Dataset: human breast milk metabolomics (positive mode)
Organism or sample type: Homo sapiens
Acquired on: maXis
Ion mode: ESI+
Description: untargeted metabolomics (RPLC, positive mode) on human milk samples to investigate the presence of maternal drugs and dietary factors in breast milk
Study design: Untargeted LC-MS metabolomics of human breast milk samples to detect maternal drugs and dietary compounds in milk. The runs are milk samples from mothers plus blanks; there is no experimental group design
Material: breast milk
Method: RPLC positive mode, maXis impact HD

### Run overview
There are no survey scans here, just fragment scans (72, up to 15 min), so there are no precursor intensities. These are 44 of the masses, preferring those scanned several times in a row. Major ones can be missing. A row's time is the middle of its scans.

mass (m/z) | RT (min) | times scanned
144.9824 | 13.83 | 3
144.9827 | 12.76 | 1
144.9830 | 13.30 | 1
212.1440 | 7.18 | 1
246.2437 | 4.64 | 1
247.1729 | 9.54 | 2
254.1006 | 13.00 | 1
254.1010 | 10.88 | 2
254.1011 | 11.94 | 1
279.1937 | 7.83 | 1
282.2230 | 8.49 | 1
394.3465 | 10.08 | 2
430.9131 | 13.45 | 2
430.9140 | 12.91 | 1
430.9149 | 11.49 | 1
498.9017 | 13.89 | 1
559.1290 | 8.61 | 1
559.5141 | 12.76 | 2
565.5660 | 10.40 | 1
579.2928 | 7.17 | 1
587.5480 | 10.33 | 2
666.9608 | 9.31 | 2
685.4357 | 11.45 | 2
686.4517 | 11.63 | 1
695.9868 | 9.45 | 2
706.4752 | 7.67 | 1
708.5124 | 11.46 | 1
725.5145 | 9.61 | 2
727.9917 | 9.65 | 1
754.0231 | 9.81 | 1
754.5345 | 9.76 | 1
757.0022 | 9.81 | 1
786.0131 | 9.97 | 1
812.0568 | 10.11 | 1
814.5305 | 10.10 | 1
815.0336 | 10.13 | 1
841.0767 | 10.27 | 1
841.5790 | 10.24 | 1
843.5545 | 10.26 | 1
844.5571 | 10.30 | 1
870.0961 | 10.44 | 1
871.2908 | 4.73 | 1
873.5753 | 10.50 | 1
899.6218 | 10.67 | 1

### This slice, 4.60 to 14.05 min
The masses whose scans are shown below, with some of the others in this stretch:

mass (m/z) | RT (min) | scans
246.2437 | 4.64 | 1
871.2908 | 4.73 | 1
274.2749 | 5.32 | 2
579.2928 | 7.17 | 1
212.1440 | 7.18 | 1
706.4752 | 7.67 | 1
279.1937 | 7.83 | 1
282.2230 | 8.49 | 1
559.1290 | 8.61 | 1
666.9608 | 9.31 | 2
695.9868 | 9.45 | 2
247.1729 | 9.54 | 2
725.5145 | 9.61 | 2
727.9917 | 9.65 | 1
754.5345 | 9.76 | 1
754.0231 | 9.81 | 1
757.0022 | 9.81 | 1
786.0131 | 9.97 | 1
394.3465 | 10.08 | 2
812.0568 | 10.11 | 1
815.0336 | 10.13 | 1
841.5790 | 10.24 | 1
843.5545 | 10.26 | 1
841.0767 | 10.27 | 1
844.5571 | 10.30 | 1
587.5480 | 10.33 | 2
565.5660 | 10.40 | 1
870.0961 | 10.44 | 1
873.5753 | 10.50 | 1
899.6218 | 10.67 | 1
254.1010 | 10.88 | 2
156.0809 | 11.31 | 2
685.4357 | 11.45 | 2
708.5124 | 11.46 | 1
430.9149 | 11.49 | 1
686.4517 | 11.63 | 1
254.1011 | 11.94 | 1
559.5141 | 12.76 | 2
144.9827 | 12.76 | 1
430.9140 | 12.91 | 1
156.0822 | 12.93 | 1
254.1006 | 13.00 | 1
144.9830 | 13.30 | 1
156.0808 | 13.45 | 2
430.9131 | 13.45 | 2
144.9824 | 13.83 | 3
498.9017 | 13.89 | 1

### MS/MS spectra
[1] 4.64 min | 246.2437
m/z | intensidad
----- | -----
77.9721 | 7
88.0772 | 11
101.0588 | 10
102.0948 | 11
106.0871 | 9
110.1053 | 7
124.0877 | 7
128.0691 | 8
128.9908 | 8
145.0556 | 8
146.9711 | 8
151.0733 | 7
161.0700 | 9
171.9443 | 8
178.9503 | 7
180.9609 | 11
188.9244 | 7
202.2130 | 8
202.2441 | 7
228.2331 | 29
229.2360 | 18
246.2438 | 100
Best ion formula, uncertain: C14H32NO2+.

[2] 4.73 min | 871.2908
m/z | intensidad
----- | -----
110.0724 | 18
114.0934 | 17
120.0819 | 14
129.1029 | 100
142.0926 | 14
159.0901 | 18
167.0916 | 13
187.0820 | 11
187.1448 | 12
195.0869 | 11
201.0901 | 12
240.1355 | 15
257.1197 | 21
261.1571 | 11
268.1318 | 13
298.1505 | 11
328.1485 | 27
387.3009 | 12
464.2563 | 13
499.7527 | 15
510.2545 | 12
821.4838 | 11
Formula: undetermined. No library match.

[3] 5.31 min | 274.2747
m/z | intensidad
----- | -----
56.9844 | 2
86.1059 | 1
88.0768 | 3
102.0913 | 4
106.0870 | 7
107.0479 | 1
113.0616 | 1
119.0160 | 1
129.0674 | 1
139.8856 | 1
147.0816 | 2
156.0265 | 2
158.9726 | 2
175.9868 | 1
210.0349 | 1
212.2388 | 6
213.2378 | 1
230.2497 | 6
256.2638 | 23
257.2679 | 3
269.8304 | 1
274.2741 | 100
The ion is C16H36NO2+.
Annotated peaks:
88.0768 = C4H10NO+
102.0913 = C5H12NO+
106.0870 = C4H12NO2+
212.2388 = C14H30N+ (loss of C2H6O2)
230.2497 = C14H32NO+ (loss of C2H4O)
256.2638 = C16H34NO+ (loss of H2O)
274.2741 = C16H36NO2+ (precursor)
Structure candidates, most likely first:
Palmitic acid, CCCCCCCCCCCCCCCC(=O)O as [M+NH4]+, p=25%
Lauryldiethanolamine, CCCCCCCCCCCCN(CCO)CCO as [M+H]+, p=10%
not listed, p=65%

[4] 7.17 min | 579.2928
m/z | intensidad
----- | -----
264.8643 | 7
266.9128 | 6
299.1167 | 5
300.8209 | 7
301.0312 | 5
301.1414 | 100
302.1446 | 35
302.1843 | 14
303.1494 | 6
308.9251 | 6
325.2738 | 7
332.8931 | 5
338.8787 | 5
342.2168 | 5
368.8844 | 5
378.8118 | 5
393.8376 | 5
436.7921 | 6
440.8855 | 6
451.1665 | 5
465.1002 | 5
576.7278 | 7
Tentatively Butyl isobutyl phthalate, CCCCOC(=O)c1ccccc1C(=O)OCC(C)C or a related isomer (C16H22O4, [2M+Na]+). Class: Benzene and substituted derivatives. Another ion of the same compound would help confirm this.

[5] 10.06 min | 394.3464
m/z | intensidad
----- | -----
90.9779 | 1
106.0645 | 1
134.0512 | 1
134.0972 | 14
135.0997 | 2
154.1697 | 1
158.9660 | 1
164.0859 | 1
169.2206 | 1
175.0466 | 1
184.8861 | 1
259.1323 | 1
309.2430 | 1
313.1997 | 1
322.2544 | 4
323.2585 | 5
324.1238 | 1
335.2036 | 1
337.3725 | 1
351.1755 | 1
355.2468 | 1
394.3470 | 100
Ion C28H44N+, likely [M+H]+ of C28H43N; structure open. A better scan would help confirm this.
Annotated peaks:
106.0645 = C7H8N+
134.0972 = C9H12N+
322.2544 = C23H32N+ (loss of C5H12)
394.3470 = C28H44N+ (precursor)

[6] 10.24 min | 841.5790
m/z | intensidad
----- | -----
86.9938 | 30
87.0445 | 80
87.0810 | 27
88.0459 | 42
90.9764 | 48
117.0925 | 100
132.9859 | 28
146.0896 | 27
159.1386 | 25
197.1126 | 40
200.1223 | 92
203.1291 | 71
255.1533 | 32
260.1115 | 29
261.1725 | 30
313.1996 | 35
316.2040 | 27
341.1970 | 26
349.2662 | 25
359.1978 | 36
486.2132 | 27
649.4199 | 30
Low-mass fragments fit 117.0925 C6H13O2+, 87.0445 C4H7O2+. Formula: undetermined. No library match.

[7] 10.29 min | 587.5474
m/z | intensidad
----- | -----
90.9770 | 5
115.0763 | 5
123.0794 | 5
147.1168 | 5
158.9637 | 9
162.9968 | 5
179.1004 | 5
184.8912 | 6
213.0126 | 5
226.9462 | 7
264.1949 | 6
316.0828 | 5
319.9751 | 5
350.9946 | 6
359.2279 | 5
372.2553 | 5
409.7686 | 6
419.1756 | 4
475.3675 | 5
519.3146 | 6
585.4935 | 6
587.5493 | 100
The ion is C36H72N2NaO2+. Another ion of the same compound would help confirm this.

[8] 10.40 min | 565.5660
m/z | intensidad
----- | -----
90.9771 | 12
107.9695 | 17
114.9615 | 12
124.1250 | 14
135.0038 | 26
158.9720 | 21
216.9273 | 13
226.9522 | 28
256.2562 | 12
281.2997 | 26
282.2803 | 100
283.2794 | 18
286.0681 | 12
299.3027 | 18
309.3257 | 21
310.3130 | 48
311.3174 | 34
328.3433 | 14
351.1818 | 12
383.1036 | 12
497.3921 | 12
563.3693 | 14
The ion is C36H73N2O2+. A better scan would help confirm this. Some main peaks are unassigned, so the spectrum may be mixed.

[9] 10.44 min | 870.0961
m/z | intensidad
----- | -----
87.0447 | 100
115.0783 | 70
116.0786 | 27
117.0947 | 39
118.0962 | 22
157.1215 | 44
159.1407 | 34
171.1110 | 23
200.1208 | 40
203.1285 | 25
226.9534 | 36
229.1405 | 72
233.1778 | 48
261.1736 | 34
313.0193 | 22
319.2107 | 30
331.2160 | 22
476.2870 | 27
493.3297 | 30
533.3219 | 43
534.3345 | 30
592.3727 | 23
Low-mass fragments fit 118.0962 C4H12N3O+, 87.0447 C4H7O2+. Formula: undetermined. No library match.

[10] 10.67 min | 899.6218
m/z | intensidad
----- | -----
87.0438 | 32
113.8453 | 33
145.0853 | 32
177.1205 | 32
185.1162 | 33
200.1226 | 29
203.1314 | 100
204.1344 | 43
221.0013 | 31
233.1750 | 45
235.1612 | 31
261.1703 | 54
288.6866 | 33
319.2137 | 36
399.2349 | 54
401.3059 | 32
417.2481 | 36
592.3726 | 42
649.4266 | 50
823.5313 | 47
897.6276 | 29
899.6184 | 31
Low-mass fragments fit 87.0438 C4H7O2+. Formula: undetermined. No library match.

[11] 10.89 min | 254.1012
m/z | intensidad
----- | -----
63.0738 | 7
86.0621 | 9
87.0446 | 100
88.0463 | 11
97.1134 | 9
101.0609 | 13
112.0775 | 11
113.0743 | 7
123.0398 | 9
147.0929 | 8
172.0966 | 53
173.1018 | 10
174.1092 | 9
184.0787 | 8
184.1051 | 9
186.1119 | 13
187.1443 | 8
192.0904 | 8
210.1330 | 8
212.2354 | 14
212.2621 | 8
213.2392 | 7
Best ion formula, uncertain: C10H17NNaO5+. Class: Carboxylic acids and derivatives. A better scan would help confirm this.
Annotated peaks:
87.0446 = C4H7O2+
101.0609 = C5H9O2+
112.0775 = C6H10NO+
172.0966 = C8H14NO3+ (loss of C2H3NaO2)

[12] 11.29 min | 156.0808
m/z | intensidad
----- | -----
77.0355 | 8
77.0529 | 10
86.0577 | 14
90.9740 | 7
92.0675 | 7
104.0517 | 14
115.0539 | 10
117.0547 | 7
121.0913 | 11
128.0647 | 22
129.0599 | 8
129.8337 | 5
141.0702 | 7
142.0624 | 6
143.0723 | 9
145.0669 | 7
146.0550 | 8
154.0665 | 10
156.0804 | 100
The ion is C11H10N+. A better scan would help confirm this.

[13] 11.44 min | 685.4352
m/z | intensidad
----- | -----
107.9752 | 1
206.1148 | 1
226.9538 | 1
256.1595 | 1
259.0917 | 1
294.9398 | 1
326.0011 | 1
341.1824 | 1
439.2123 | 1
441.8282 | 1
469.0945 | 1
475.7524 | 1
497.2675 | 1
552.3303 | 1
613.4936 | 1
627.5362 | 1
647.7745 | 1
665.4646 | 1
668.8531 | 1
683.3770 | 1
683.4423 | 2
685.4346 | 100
The ion is C42H63NaO4P+. Another ion of the same compound would help confirm this.

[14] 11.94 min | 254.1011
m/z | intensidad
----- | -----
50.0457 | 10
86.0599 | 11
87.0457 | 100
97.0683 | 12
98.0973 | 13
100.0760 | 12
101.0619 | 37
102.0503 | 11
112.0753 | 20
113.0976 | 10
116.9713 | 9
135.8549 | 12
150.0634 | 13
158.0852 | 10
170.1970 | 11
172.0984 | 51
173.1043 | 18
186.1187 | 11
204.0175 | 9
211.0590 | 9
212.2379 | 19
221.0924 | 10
Ion C10H17NNaO5+, likely [M+Na]+ of C10H17NO5; structure open. Class: Carboxylic acids and derivatives. A better scan would help confirm this.
Annotated peaks:
86.0599 = C4H8NO+
87.0457 = C4H7O2+
98.0973 = C6H12N+
100.0760 = C5H10NO+
112.0753 = C6H10NO+
113.0976 = C7H13O+
172.0984 = C8H14NO3+ (loss of C2H3NaO2)
211.0590 = C8H12NaO5+ (loss of C2H5N)
Structure candidates for C10H17NO5 [M+Na]+, most likely first:
2-[acetyl(2-acetyloxyethyl)amino]ethyl acetate, CC(=O)OCCN(CCOC(C)=O)C(C)=O, p=37%
not listed, p=63%

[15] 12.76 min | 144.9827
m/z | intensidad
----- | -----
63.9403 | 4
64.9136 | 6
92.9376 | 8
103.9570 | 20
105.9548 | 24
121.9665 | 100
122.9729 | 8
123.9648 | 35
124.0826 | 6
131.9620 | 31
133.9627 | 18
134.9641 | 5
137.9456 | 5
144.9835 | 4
Reads as inorganic or metal-containing ion.

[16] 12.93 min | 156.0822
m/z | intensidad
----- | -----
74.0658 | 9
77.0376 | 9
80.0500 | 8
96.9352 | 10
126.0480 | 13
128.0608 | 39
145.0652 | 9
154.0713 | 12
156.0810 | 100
Ion C11H10N+, likely [M+H]+ of C11H9N; structure open. A better scan would help confirm this.
Annotated peaks:
77.0376 = C6H5+ (loss of C5H5N)
80.0500 = C5H6N+ (loss of C6H4)
156.0810 = C11H10N+ (precursor)
Structure candidates for C11H9N [M+H]+, most likely first:
4-phenylpyridine, c1ccc(-c2ccncc2)cc1, p=31%
2-Phenylpyridine, c1ccc(-c2ccccn2)cc1, p=3%
not listed, p=66%

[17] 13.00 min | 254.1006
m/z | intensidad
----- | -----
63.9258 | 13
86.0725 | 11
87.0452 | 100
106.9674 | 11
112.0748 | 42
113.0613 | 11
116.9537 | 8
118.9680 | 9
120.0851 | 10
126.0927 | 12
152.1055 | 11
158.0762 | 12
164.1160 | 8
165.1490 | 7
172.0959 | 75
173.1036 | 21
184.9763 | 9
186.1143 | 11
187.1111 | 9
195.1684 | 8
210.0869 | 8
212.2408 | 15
Tentatively 2-[acetyl(2-acetyloxyethyl)amino]ethyl acetate, CC(=O)OCCN(CCOC(C)=O)C(C)=O or a related isomer (C10H17NO5, [M+Na]+). Class: Carboxylic acids and derivatives.
Annotated peaks:
87.0452 = C4H7O2+
113.0613 = C6H9O2+
126.0927 = C7H12NO+
152.1055 = C7H15NNaO+
186.1143 = C9H16NO3+ (loss of CHNaO2)
Structure candidates for C10H17NO5 [M+Na]+, most likely first:
2-[acetyl(2-acetyloxyethyl)amino]ethyl acetate, CC(=O)OCCN(CCOC(C)=O)C(C)=O, p=30%
not listed, p=70%

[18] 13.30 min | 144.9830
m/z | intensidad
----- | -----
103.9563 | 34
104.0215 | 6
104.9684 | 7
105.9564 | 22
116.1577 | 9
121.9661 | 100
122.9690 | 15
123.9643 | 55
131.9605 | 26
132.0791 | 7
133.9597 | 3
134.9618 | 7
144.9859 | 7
Reads as inorganic or metal-containing ion.

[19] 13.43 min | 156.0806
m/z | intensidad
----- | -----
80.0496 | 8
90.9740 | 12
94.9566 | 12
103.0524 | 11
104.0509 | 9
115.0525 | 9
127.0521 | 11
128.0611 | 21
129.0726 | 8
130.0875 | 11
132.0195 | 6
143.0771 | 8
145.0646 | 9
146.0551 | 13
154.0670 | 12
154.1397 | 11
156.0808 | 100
Best ion formula, uncertain: C11H10N+.

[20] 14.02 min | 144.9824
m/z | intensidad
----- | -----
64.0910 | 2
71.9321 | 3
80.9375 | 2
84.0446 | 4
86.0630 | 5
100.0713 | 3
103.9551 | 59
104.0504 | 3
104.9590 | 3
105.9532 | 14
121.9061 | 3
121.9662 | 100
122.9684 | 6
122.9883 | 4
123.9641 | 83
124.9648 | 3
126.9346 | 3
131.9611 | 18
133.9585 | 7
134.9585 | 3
Reads as inorganic or metal-containing ion.

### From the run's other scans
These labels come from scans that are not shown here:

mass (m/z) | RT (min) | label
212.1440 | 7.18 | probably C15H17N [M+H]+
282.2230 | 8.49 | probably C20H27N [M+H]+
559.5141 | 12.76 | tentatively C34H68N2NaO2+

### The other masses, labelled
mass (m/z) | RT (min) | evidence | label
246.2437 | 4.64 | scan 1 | tentatively C14H32NO2+
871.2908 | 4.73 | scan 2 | not assigned
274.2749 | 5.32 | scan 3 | C16H36NO2+
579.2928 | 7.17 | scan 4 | tentatively Butyl isobutyl phthalate or an isomer, C16H22O4 [2M+Na]+, usually a lab contaminant
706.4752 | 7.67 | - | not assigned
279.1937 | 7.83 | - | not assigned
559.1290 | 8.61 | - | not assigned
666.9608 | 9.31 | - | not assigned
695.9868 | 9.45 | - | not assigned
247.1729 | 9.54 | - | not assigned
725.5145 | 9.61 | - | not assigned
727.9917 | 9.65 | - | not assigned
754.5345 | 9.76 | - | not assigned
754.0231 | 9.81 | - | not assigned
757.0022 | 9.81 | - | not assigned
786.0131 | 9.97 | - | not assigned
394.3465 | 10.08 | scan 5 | probably C28H43N [M+H]+
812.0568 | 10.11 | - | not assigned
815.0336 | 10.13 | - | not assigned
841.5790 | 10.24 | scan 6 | not assigned
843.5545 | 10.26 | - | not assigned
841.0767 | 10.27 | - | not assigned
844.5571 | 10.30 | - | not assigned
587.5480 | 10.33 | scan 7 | probably C36H72N2NaO2+
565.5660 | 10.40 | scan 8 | probably C36H73N2O2+ (the spectrum may be mixed)
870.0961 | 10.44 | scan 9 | not assigned
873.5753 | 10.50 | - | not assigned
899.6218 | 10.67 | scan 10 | not assigned
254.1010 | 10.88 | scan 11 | tentatively C10H17NNaO5+
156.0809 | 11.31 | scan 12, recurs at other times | probably C11H10N+ (perhaps background, or a peak's tail)
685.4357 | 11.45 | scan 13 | probably C42H63NaO4P+
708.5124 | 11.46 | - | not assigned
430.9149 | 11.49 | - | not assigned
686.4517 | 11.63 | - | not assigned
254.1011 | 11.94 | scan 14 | probably C10H17NO5 [M+Na]+
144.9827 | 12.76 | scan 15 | probably an inorganic or metal-containing ion
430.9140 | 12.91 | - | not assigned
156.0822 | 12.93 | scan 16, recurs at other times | probably C11H9N [M+H]+ (perhaps background, or a peak's tail)
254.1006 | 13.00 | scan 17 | tentatively 2-[acetyl(2-acetyloxyethyl)amino]ethyl acetate or an isomer, C10H17NO5 [M+Na]+, usually a lab contaminant
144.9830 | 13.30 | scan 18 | probably an inorganic or metal-containing ion
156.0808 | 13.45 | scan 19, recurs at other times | tentatively C11H10N+ (perhaps background, or a peak's tail)
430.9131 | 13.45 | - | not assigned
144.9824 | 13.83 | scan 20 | probably an inorganic or metal-containing ion
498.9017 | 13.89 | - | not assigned